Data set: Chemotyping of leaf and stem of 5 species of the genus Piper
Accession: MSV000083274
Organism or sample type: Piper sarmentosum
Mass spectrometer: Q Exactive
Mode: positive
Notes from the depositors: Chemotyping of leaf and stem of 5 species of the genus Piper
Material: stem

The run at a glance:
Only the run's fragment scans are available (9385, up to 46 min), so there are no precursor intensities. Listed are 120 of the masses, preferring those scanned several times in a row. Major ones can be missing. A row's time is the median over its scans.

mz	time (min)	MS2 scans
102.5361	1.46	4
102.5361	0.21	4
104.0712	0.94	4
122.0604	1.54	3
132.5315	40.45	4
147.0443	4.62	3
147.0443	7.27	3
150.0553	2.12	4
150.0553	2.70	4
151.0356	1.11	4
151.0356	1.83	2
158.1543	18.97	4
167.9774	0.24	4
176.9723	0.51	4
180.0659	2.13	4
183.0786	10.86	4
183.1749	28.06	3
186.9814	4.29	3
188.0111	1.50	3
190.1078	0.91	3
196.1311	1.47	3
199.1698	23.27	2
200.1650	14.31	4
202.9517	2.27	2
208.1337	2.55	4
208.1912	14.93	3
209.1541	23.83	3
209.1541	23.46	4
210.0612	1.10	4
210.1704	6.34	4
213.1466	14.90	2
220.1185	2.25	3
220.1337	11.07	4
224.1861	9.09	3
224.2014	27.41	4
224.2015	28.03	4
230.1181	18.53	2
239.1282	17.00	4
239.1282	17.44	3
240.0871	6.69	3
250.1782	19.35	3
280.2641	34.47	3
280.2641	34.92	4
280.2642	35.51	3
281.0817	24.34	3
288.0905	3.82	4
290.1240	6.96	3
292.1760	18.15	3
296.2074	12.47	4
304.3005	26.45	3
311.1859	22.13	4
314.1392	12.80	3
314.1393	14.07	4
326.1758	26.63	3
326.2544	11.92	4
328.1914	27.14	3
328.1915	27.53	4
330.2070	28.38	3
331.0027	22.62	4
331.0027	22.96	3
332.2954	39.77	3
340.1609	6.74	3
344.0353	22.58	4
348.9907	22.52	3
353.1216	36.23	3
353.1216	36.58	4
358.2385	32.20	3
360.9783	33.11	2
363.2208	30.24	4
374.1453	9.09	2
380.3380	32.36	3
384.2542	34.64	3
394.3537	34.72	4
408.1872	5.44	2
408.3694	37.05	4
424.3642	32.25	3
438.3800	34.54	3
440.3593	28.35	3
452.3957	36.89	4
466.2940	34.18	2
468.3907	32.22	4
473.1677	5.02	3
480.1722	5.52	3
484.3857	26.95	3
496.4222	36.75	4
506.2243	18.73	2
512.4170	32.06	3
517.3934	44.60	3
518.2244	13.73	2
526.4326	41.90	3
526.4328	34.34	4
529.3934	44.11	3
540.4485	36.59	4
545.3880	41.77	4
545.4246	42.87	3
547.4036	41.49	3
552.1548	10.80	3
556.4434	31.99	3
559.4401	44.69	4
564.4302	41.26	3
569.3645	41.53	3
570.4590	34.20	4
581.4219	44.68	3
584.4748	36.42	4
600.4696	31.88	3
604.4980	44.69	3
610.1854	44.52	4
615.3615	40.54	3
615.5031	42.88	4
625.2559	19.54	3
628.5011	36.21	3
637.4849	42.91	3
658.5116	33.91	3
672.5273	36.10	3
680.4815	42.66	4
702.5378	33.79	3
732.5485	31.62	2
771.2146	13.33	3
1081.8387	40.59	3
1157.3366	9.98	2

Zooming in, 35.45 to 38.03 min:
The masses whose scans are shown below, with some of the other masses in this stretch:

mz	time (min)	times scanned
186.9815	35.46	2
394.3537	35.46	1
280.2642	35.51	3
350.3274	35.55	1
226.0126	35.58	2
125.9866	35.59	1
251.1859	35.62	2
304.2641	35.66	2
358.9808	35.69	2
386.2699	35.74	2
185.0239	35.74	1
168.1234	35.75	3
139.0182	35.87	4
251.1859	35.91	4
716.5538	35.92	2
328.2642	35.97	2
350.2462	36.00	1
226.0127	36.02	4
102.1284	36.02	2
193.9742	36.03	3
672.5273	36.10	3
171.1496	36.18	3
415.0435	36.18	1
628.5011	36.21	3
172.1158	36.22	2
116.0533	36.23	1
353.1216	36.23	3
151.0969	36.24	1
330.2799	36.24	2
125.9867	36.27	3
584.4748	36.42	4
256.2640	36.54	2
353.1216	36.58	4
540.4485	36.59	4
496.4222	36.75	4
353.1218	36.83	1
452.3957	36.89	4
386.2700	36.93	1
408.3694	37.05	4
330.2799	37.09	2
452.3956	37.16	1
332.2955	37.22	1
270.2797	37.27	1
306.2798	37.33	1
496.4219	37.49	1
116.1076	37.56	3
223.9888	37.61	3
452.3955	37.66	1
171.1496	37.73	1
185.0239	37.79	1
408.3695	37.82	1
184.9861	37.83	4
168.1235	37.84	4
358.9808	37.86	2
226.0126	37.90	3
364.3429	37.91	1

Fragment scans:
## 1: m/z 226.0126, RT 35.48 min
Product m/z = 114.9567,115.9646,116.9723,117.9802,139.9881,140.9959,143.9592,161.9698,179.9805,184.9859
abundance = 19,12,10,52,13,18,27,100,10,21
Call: Likely inorganic or metal-containing ion.

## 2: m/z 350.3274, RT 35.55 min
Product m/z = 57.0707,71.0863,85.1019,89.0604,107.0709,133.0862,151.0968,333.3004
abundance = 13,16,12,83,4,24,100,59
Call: [M+NH4]+ of C19H40O4; a weak lead is 2-[2-(2-tridecoxyethoxy)ethoxy]ethanol, CCCCCCCCCCCCCOCCOCCOCCO or something close to it. Class: Organooxygen compounds.
Structure candidates for C19H40O4 [M+NH4]+, most likely first:
2-[2-(2-tridecoxyethoxy)ethoxy]ethanol, CCCCCCCCCCCCCOCCOCCOCCO, p=0.35
2-[2-[2-(11-methyldodecoxy)ethoxy]ethoxy]ethanol, CC(C)CCCCCCCCCCOCCOCCOCCO, p=0.07
something else, p=0.58
Assigned peaks:
333.3004: C19H41O4+ (loss of NH3)
151.0968: C6H15O4+ (loss of C13H29N)
107.0709: C4H11O3+
85.1019: C6H13+
71.0863: C5H11+
57.0707: C4H9+

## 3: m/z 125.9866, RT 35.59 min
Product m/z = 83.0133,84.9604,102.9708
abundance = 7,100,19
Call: Likely calcium adduct ion: CaC3H4NO2+.

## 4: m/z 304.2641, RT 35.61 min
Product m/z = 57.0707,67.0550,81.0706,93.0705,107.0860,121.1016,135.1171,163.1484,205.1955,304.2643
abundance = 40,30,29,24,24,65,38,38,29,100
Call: A weak lead: FA 16:4 amide of isobutylamine, C20H33NO, [M+H]+.
Assigned peaks:
304.2643: precursor
205.1955: C15H25+ (loss of C5H9NO)
163.1484: C12H19+ (loss of C8H15NO)
135.1171: C10H15+ (loss of C10H19NO)
121.1016: C9H13+ (loss of C11H21NO)
107.0860: C8H11+ (loss of C12H23NO)
93.0705: C7H9+
81.0706: C6H9+
67.0550: C5H7+
57.0707: C4H9+

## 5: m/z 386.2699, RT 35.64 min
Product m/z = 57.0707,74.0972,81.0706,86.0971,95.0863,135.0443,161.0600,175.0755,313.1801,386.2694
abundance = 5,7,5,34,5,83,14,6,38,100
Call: [M+H]+ of C24H35NO3; a weak lead is CC(C)CNC(=O)C=CCCCCCCCCC=Cc1ccc2c(c1)OCO2 or something close to it. Class: Benzodioxoles.
Assigned peaks:
386.2694: precursor
313.1801: C20H25O3+ (loss of C4H11N)
175.0755: C11H11O2+
161.0600: C10H9O2+
135.0443: C8H7O2+
95.0863: C7H11+
86.0971: C5H12N+
81.0706: C6H9+
74.0972: C4H12N+
57.0707: C4H9+

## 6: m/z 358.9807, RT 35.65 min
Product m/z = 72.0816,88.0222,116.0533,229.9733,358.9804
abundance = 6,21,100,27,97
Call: Likely aluminium adduct ion: AlC15H8O7S+.

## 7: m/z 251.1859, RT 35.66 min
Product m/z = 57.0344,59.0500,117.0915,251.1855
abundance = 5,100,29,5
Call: [M+H]+ of C12H26O5; a weak lead is Tetrapropylene glycol, CC(O)COC(C)COC(C)COC(C)CO or something close to it. Class: Organooxygen compounds.
Structure candidates for C12H26O5 [M+H]+, most likely first:
Tetrapropylene glycol, CC(O)COC(C)COC(C)COC(C)CO, p=0.33
CC(O)COCC(C)OC(C)COCC(C)O, p=0.07
1-[2-[2-(2-hydroxypropoxy)propoxy]propoxy]propan-2-ol, CC(O)COCC(C)OCC(C)OCC(C)O, p=0.06
3-[3-[3-(3-hydroxypropoxy)propoxy]propoxy]propan-1-ol, OCCCOCCCOCCCOCCCO, p=0.04
something else, p=0.50
Assigned peaks:
251.1855: precursor
117.0915: C6H13O2+ (loss of C6H14O3)
59.0500: C3H7O+ (loss of C9H20O4)
57.0344: C3H5O+

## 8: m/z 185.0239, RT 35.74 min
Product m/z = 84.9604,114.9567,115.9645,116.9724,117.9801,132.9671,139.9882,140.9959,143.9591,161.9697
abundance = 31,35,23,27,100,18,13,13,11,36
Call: Likely inorganic or metal-containing ion.

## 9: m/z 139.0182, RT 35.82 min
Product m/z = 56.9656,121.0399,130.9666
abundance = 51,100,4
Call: Likely calcium adduct ion: CaC4H7N2O+.

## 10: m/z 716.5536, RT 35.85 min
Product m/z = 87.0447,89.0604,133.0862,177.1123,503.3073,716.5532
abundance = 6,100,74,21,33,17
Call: C36H78NO12+; most likely C36H74O12 as [M+NH4]+. No structure assigned. Class: Organooxygen compounds.
Structure candidates for C36H74O12 [M+NH4]+, most likely first:
CCCCCCCCCCCCCCOCCOCCOCCOCCOCCOCCOCCOCCOCCOCCOCCO, p=0.46
something else, p=0.54
Assigned peaks:
716.5532: precursor
503.3073: C22H47O12+
177.1123: C8H17O4+
133.0862: C6H13O3+
89.0604: C4H9O2+
87.0447: C4H7O2+

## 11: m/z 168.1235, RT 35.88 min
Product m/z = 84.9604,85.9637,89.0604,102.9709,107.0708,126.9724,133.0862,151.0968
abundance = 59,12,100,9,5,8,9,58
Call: [M+NH4]+ of C6H14O4; a weak lead is Triethylene glycol, OCCOCCOCCO or something close to it. Class: Organooxygen compounds.
Structure candidates for C6H14O4 [M+NH4]+, most likely first:
Triethylene glycol, OCCOCCOCCO, p=0.49
something else, p=0.51
Assigned peaks:
151.0968: C6H15O4+ (loss of NH3)
133.0862: C6H13O3+ (loss of H2O + NH3)
107.0708: C4H11O3+ (loss of C2H7NO)
89.0604: C4H9O2+

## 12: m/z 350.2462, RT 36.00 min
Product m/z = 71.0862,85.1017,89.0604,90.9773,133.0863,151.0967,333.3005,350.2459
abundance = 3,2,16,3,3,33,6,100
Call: A weak lead: FA 18:5 amide of pyrrolidine, C22H33NO, [M+Na]+. Another ion of the same compound would help confirm this.
Assigned peaks:
350.2459: precursor
85.1017: C6H13+
71.0862: C5H11+

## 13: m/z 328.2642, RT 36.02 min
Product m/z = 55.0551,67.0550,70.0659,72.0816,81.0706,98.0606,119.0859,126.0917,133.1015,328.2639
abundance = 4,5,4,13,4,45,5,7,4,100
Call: Elutes with scan 12, and together they fit one molecule, C22H33NO, as [M+Na]+ there and [M+H]+ here. A weak lead: FA 18:5 amide of pyrrolidine, C22H33NO, [M+H]+.
Assigned peaks:
328.2639: precursor
133.1015: C10H13+ (loss of C12H21NO)
126.0917: C7H12NO+
119.0859: C9H11+
98.0606: C5H8NO+
81.0706: C6H9+
72.0816: C4H10N+
70.0659: C4H8N+
67.0550: C5H7+
55.0551: C4H7+

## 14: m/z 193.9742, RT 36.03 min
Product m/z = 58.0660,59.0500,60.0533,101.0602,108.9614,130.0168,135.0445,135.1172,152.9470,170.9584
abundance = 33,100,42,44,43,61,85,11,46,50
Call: Unknown.

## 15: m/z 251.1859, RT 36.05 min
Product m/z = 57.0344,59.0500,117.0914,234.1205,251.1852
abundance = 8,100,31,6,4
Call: [M+H]+ of C12H26O5; a weak lead is Tetrapropylene glycol, CC(O)COC(C)COC(C)COC(C)CO or something close to it. Class: Organooxygen compounds.
Structure candidates for C12H26O5 [M+H]+, most likely first:
Tetrapropylene glycol, CC(O)COC(C)COC(C)COC(C)CO, p=0.33
CC(O)COCC(C)OC(C)COCC(C)O, p=0.07
1-[2-[2-(2-hydroxypropoxy)propoxy]propoxy]propan-2-ol, CC(O)COCC(C)OCC(C)OCC(C)O, p=0.06
3-[3-[3-(3-hydroxypropoxy)propoxy]propoxy]propan-1-ol, OCCCOCCCOCCCOCCCO, p=0.04
something else, p=0.50
Assigned peaks:
251.1852: precursor
117.0914: C6H13O2+ (loss of C6H14O3)
59.0500: C3H7O+ (loss of C9H20O4)
57.0344: C3H5O+

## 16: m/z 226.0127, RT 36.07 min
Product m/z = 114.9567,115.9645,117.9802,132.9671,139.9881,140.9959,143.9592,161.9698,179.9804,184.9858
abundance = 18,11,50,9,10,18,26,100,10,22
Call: Likely inorganic or metal-containing ion.

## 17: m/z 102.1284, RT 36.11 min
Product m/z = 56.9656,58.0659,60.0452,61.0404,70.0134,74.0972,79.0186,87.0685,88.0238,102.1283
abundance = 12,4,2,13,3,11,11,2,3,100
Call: Ion formula probably C6H16N+.

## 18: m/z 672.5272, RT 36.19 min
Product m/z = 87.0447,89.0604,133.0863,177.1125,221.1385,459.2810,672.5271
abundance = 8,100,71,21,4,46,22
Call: C34H74NO11+; most likely C34H70O11 as [M+NH4]+. No structure assigned. Class: Organooxygen compounds.
Structure candidates for C34H70O11 [M+NH4]+, most likely first:
CCCCCCCCCCCCCCOCCOCCOCCOCCOCCOCCOCCOCCOCCOCCO, p=0.28
CCCCCCCCCCCCC(C)OCCOCCOCCOCCOCCOCCOCCOCCOCCOCCO (in silico), p=0.05
something else, p=0.67
Assigned peaks:
672.5271: precursor
459.2810: C20H43O11+
221.1385: C10H21O5+
177.1125: C8H17O4+
133.0863: C6H13O3+
89.0604: C4H9O2+
87.0447: C4H7O2+

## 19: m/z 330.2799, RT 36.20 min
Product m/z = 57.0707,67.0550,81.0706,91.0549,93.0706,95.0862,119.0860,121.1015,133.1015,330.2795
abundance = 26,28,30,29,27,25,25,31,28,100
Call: Composition C22H36NO+; not identified further.
Assigned peaks:
330.2795: precursor
133.1015: C10H13+ (loss of C12H23NO)
121.1015: C9H13+
119.0860: C9H11+
95.0862: C7H11+
93.0706: C7H9+
91.0549: C7H7+
81.0706: C6H9+
67.0550: C5H7+
57.0707: C4H9+

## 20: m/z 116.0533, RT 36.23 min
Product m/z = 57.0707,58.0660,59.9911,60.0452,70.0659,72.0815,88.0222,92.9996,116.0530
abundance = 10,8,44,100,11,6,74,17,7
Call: Composition C5H10NS+; not identified further. May be an in-source fragment.
Assigned peaks:
116.0530: precursor
88.0222: C3H6NS+ (loss of C2H4)
72.0815: C4H10N+ (loss of CS)
70.0659: C4H8N+ (loss of CH2S)
59.9911: CH2NS+ (loss of C4H8)
58.0660: C3H8N+ (loss of C2H2S)
57.0707: C4H9+ (loss of CHNS)

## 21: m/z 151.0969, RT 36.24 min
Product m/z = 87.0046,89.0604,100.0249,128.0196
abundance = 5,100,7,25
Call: [M+H]+ of C6H14O4, probably Triethylene glycol, OCCOCCOCCO. Class: Organooxygen compounds.
Structure candidates for C6H14O4 [M+H]+, most likely first:
Triethylene glycol, OCCOCCOCCO, p=0.79
something else, p=0.21
Assigned peaks:
89.0604: C4H9O2+ from *CCOCCO

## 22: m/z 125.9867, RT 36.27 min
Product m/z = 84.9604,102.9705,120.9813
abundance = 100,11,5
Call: Likely calcium adduct ion: CaC3H4NO2+.

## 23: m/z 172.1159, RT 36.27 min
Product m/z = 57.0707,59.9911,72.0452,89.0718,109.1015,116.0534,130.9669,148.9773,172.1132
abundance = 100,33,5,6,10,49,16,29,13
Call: C9H18NS+; most likely C9H17NS as [M+H]+. No structure assigned.
Structure candidates for C9H17NS [M+H]+, most likely first:
1-isothiocyanato-2,4,4-trimethylpentane, CC(CN=C=S)CC(C)(C)C, p=0.12
1-isothiocyanatooctane, CCCCCCCCN=C=S, p=0.11
CC(C)CCCCCN=C=S (in silico), p=0.09
1-isothiocyanato-2-methylheptane, CCCCCC(C)CN=C=S, p=0.03
something else, p=0.65
Assigned peaks:
116.0534: C5H10NS+ (loss of C4H8)
109.1015: C8H13+ (loss of CH5NS)
59.9911: CH2NS+ (loss of C8H16)
57.0707: C4H9+ (loss of C5H9NS)

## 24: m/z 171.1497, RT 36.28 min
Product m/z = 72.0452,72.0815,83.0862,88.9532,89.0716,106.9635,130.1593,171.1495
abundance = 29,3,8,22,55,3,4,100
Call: Tentatively 3-Cyclohexyl-1,1-dimethylurea, CN(C)C(=O)NC1CCCCC1 (C9H18N2O, [M+H]+).
Structure candidates for C9H18N2O [M+H]+, most likely first:
3-Cyclohexyl-1,1-dimethylurea, CN(C)C(=O)NC1CCCCC1, p=0.55
something else, p=0.45
Assigned peaks:
171.1495: precursor
89.0716: C3H9N2O+ (loss of C6H10)
83.0862: C6H11+ (loss of C3H8N2O)
72.0815: C4H10N+ (loss of C5H9NO)
72.0452: C3H6NO+ (loss of C6H13N)

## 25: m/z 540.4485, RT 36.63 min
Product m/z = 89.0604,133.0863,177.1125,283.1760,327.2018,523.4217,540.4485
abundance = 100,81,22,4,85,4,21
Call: C28H62NO8+; most likely C28H58O8 as [M+NH4]+. No structure assigned. Class: Organooxygen compounds.
Structure candidates for C28H58O8 [M+NH4]+, most likely first:
CCCCCCCCCCCCCCOCCOCCOCCOCCOCCOCCOCCO, p=0.59
something else, p=0.41
Assigned peaks:
540.4485: precursor
523.4217: C28H59O8+ (loss of NH3)
327.2018: C14H31O8+
283.1760: C12H27O7+

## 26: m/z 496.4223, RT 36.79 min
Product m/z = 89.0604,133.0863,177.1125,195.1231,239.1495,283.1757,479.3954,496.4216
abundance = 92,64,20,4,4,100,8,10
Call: C26H58NO7+; most likely C26H54O7 as [M+NH4]+. No structure assigned. Class: Organooxygen compounds.
Assigned peaks:
496.4216: precursor
479.3954: C26H55O7+ (loss of NH3)
283.1757: C12H27O7+
239.1495: C10H23O6+
195.1231: C8H19O5+

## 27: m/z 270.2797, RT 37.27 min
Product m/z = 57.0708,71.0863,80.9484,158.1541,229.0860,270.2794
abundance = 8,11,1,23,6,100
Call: C17H36NO+; most likely C17H35NO as [M+H]+. No structure assigned.
Structure candidates for C17H35NO [M+H]+, most likely first:
N,N-bis(2-ethylhexyl)formamide, CCCCC(CC)CN(C=O)CC(CC)CCCC, p=0.28
N,N-dioctylformamide, CCCCCCCCN(C=O)CCCCCCCC, p=0.06
N-octylnonanamide, CCCCCCCCNC(=O)CCCCCCCC, p=0.04
something else, p=0.62
Assigned peaks:
270.2794: precursor
158.1541: C9H20NO+ (loss of C8H16)
71.0863: C5H11+ (loss of C12H25NO)
57.0708: C4H9+

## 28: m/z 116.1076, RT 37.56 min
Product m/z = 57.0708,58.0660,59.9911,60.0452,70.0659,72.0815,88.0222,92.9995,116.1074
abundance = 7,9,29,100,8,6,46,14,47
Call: Composition C6H14NO+; not identified further.
Assigned peaks:
116.1074: precursor
72.0815: C4H10N+ (loss of C2H4O)
70.0659: C4H8N+ (loss of C2H6O)
60.0452: C2H6NO+ (loss of C4H8)
58.0660: C3H8N+ (loss of C3H6O)
57.0708: C4H9+ (loss of C2H5NO)

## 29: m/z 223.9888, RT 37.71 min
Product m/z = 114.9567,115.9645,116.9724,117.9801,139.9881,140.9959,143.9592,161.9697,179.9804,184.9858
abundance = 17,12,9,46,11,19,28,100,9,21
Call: Likely inorganic or metal-containing ion.

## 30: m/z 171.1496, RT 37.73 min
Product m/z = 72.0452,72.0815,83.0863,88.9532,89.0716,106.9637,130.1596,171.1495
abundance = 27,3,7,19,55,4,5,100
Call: Tentatively 3-Cyclohexyl-1,1-dimethylurea, CN(C)C(=O)NC1CCCCC1 (C9H18N2O, [M+H]+).
Structure candidates for C9H18N2O [M+H]+, most likely first:
3-Cyclohexyl-1,1-dimethylurea, CN(C)C(=O)NC1CCCCC1, p=0.55
something else, p=0.45
Assigned peaks:
171.1495: precursor
89.0716: C3H9N2O+ (loss of C6H10)
83.0863: C6H11+ (loss of C3H8N2O)
72.0815: C4H10N+ (loss of C5H9NO)
72.0452: C3H6NO+ (loss of C6H13N)

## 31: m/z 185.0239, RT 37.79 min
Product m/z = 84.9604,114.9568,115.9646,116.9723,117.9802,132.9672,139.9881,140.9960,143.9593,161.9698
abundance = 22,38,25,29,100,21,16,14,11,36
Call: Likely inorganic or metal-containing ion.

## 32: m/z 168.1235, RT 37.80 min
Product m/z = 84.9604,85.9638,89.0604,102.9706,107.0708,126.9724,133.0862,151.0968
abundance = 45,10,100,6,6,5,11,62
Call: [M+NH4]+ of C6H14O4; a weak lead is Triethylene glycol, OCCOCCOCCO or something close to it. Class: Organooxygen compounds.
Structure candidates for C6H14O4 [M+NH4]+, most likely first:
Triethylene glycol, OCCOCCOCCO, p=0.49
something else, p=0.51
Assigned peaks:
151.0968: C6H15O4+ (loss of NH3)
133.0862: C6H13O3+ (loss of H2O + NH3)
107.0708: C4H11O3+ (loss of C2H7NO)
89.0604: C4H9O2+

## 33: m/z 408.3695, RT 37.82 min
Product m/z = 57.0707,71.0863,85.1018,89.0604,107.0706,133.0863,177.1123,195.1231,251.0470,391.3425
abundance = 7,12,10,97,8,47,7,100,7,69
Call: [M+NH4]+ of C22H46O5; a weak lead is 2-[2-[2-(2-tetradecoxyethoxy)ethoxy]ethoxy]ethanol, CCCCCCCCCCCCCCOCCOCCOCCOCCO or something close to it. Class: Organooxygen compounds.
Assigned peaks:
391.3425: C22H47O5+ (loss of NH3)
195.1231: C8H19O5+
107.0706: C4H11O3+
85.1018: C6H13+
71.0863: C5H11+
57.0707: C4H9+

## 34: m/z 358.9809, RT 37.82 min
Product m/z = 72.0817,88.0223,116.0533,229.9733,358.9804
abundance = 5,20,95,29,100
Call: Likely aluminium adduct ion: AlC15H8O7S+.

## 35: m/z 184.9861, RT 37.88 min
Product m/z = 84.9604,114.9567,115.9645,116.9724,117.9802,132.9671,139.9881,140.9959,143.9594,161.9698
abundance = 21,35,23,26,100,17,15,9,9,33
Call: Likely inorganic or metal-containing ion.

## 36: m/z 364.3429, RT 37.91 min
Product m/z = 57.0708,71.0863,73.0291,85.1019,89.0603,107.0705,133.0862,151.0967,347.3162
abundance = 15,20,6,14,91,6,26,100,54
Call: [M+NH4]+ of C20H42O4; a weak lead is 2-[2-(2-tetradecoxyethoxy)ethoxy]ethanol, CCCCCCCCCCCCCCOCCOCCOCCO or something close to it. Class: Organooxygen compounds.
Assigned peaks:
347.3162: C20H43O4+ (loss of NH3)
151.0967: C6H15O4+
107.0705: C4H11O3+
85.1019: C6H13+
73.0291: C3H5O2+
71.0863: C5H11+
57.0708: C4H9+

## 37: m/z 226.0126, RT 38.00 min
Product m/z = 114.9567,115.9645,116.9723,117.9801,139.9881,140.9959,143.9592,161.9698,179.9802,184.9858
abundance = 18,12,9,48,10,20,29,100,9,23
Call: Likely inorganic or metal-containing ion.

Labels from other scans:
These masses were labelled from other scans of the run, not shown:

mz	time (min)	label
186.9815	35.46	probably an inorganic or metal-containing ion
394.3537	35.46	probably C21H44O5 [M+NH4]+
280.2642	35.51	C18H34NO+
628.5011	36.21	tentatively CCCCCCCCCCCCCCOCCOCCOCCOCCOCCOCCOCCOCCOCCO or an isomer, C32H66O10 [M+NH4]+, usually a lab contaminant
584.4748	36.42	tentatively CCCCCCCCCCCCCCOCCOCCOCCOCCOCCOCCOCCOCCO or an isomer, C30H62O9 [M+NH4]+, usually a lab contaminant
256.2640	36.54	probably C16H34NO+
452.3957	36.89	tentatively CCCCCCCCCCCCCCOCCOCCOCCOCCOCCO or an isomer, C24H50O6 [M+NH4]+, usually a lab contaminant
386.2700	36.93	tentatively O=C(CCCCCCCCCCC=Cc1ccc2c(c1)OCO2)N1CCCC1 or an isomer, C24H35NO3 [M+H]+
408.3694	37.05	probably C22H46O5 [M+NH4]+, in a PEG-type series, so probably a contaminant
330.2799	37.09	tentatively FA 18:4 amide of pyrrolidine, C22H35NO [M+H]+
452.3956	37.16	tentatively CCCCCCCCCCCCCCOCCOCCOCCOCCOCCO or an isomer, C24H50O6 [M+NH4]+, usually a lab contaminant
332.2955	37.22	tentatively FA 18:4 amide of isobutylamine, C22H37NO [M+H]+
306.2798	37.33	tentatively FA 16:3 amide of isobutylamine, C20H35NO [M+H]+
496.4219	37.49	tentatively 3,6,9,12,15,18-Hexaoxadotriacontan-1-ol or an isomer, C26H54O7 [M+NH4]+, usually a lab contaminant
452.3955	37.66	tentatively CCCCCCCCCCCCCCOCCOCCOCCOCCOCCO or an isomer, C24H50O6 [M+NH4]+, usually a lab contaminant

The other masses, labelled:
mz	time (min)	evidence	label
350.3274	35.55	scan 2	tentatively 2-[2-(2-tridecoxyethoxy)ethoxy]ethanol or an isomer, C19H40O4 [M+NH4]+, usually a lab contaminant
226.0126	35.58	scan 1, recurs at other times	probably an inorganic or metal-containing ion (perhaps background, or a peak's tail)
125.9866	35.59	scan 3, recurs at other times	probably a calcium adduct ion (perhaps background, or a peak's tail)
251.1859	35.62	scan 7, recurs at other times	tentatively Tetrapropylene glycol or an isomer, C12H26O5 [M+H]+, usually a lab contaminant (perhaps background, or a peak's tail)
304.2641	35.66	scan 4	tentatively FA 16:4 amide of isobutylamine, C20H33NO [M+H]+
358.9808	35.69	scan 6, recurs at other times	probably an aluminium adduct ion (perhaps background, or a peak's tail)
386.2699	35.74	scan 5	tentatively CC(C)CNC(=O)C=CCCCCCCCCC=Cc1ccc2c(c1)OCO2 or an isomer, C24H35NO3 [M+H]+
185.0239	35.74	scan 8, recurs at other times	probably an inorganic or metal-containing ion (perhaps background, or a peak's tail)
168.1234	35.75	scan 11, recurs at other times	tentatively Triethylene glycol or an isomer, C6H14O4 [M+NH4]+, usually a lab contaminant (perhaps background, or a peak's tail)
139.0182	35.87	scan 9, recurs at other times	probably a calcium adduct ion (perhaps background, or a peak's tail)
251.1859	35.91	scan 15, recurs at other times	tentatively Tetrapropylene glycol or an isomer, C12H26O5 [M+H]+, usually a lab contaminant (perhaps background, or a peak's tail)
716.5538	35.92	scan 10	probably C36H74O12 [M+NH4]+, in a PEG-type series, so probably a contaminant
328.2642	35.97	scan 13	tentatively FA 18:5 amide of pyrrolidine, C22H33NO [M+H]+
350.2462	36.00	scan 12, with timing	probably [M+Na]+ of the molecule that gives 328.2642 (tentatively FA 18:5 amide of pyrrolidine)
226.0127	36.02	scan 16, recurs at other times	probably an inorganic or metal-containing ion (perhaps background, or a peak's tail)
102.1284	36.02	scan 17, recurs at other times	tentatively C6H16N+ (perhaps background, or a peak's tail)
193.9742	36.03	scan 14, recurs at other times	no label (perhaps background, or a peak's tail)
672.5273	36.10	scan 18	probably C34H70O11 [M+NH4]+, in a PEG-type series, so probably a contaminant
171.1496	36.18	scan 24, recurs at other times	tentatively 3-Cyclohexyl-1,1-dimethylurea, C9H18N2O [M+H]+ (perhaps background, or a peak's tail)
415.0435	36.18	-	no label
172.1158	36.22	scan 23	probably C9H17NS [M+H]+
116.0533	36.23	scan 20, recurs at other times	C5H10NS+ (perhaps background, or a peak's tail)
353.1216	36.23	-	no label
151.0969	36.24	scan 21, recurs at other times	likely Triethylene glycol, C6H14O4 [M+H]+, usually a lab contaminant (perhaps background, or a peak's tail)
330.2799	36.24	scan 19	C22H36NO+
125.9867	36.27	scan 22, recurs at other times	probably a calcium adduct ion (perhaps background, or a peak's tail)
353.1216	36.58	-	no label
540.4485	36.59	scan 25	probably C28H58O8 [M+NH4]+, in a PEG-type series, so probably a contaminant
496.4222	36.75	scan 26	probably C26H54O7 [M+NH4]+, in a PEG-type series, so probably a contaminant
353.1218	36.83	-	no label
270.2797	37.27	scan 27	probably C17H35NO [M+H]+
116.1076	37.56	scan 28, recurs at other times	C6H14NO+ (perhaps background, or a peak's tail)
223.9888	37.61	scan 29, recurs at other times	probably an inorganic or metal-containing ion (perhaps background, or a peak's tail)
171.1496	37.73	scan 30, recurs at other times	tentatively 3-Cyclohexyl-1,1-dimethylurea, C9H18N2O [M+H]+ (perhaps background, or a peak's tail)
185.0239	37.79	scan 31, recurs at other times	probably an inorganic or metal-containing ion (perhaps background, or a peak's tail)
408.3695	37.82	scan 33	tentatively 2-[2-[2-(2-tetradecoxyethoxy)ethoxy]ethoxy]ethanol or an isomer, C22H46O5 [M+NH4]+, usually a lab contaminant
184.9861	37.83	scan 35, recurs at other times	probably an inorganic or metal-containing ion (perhaps background, or a peak's tail)
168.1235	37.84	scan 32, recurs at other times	tentatively Triethylene glycol or an isomer, C6H14O4 [M+NH4]+, usually a lab contaminant (perhaps background, or a peak's tail)
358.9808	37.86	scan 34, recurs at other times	probably an aluminium adduct ion (perhaps background, or a peak's tail)
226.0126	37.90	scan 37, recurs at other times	probably an inorganic or metal-containing ion (perhaps background, or a peak's tail)
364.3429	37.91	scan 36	tentatively 2-[2-(2-tetradecoxyethoxy)ethoxy]ethanol or an isomer, C20H42O4 [M+NH4]+, usually a lab contaminant

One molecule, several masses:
- At 35.97 min, 2 masses probably come from one molecule, tentatively FA 18:5 amide of pyrrolidine (C22H33NO): 328.2642 [M+H]+ and 350.2462 [M+Na]+.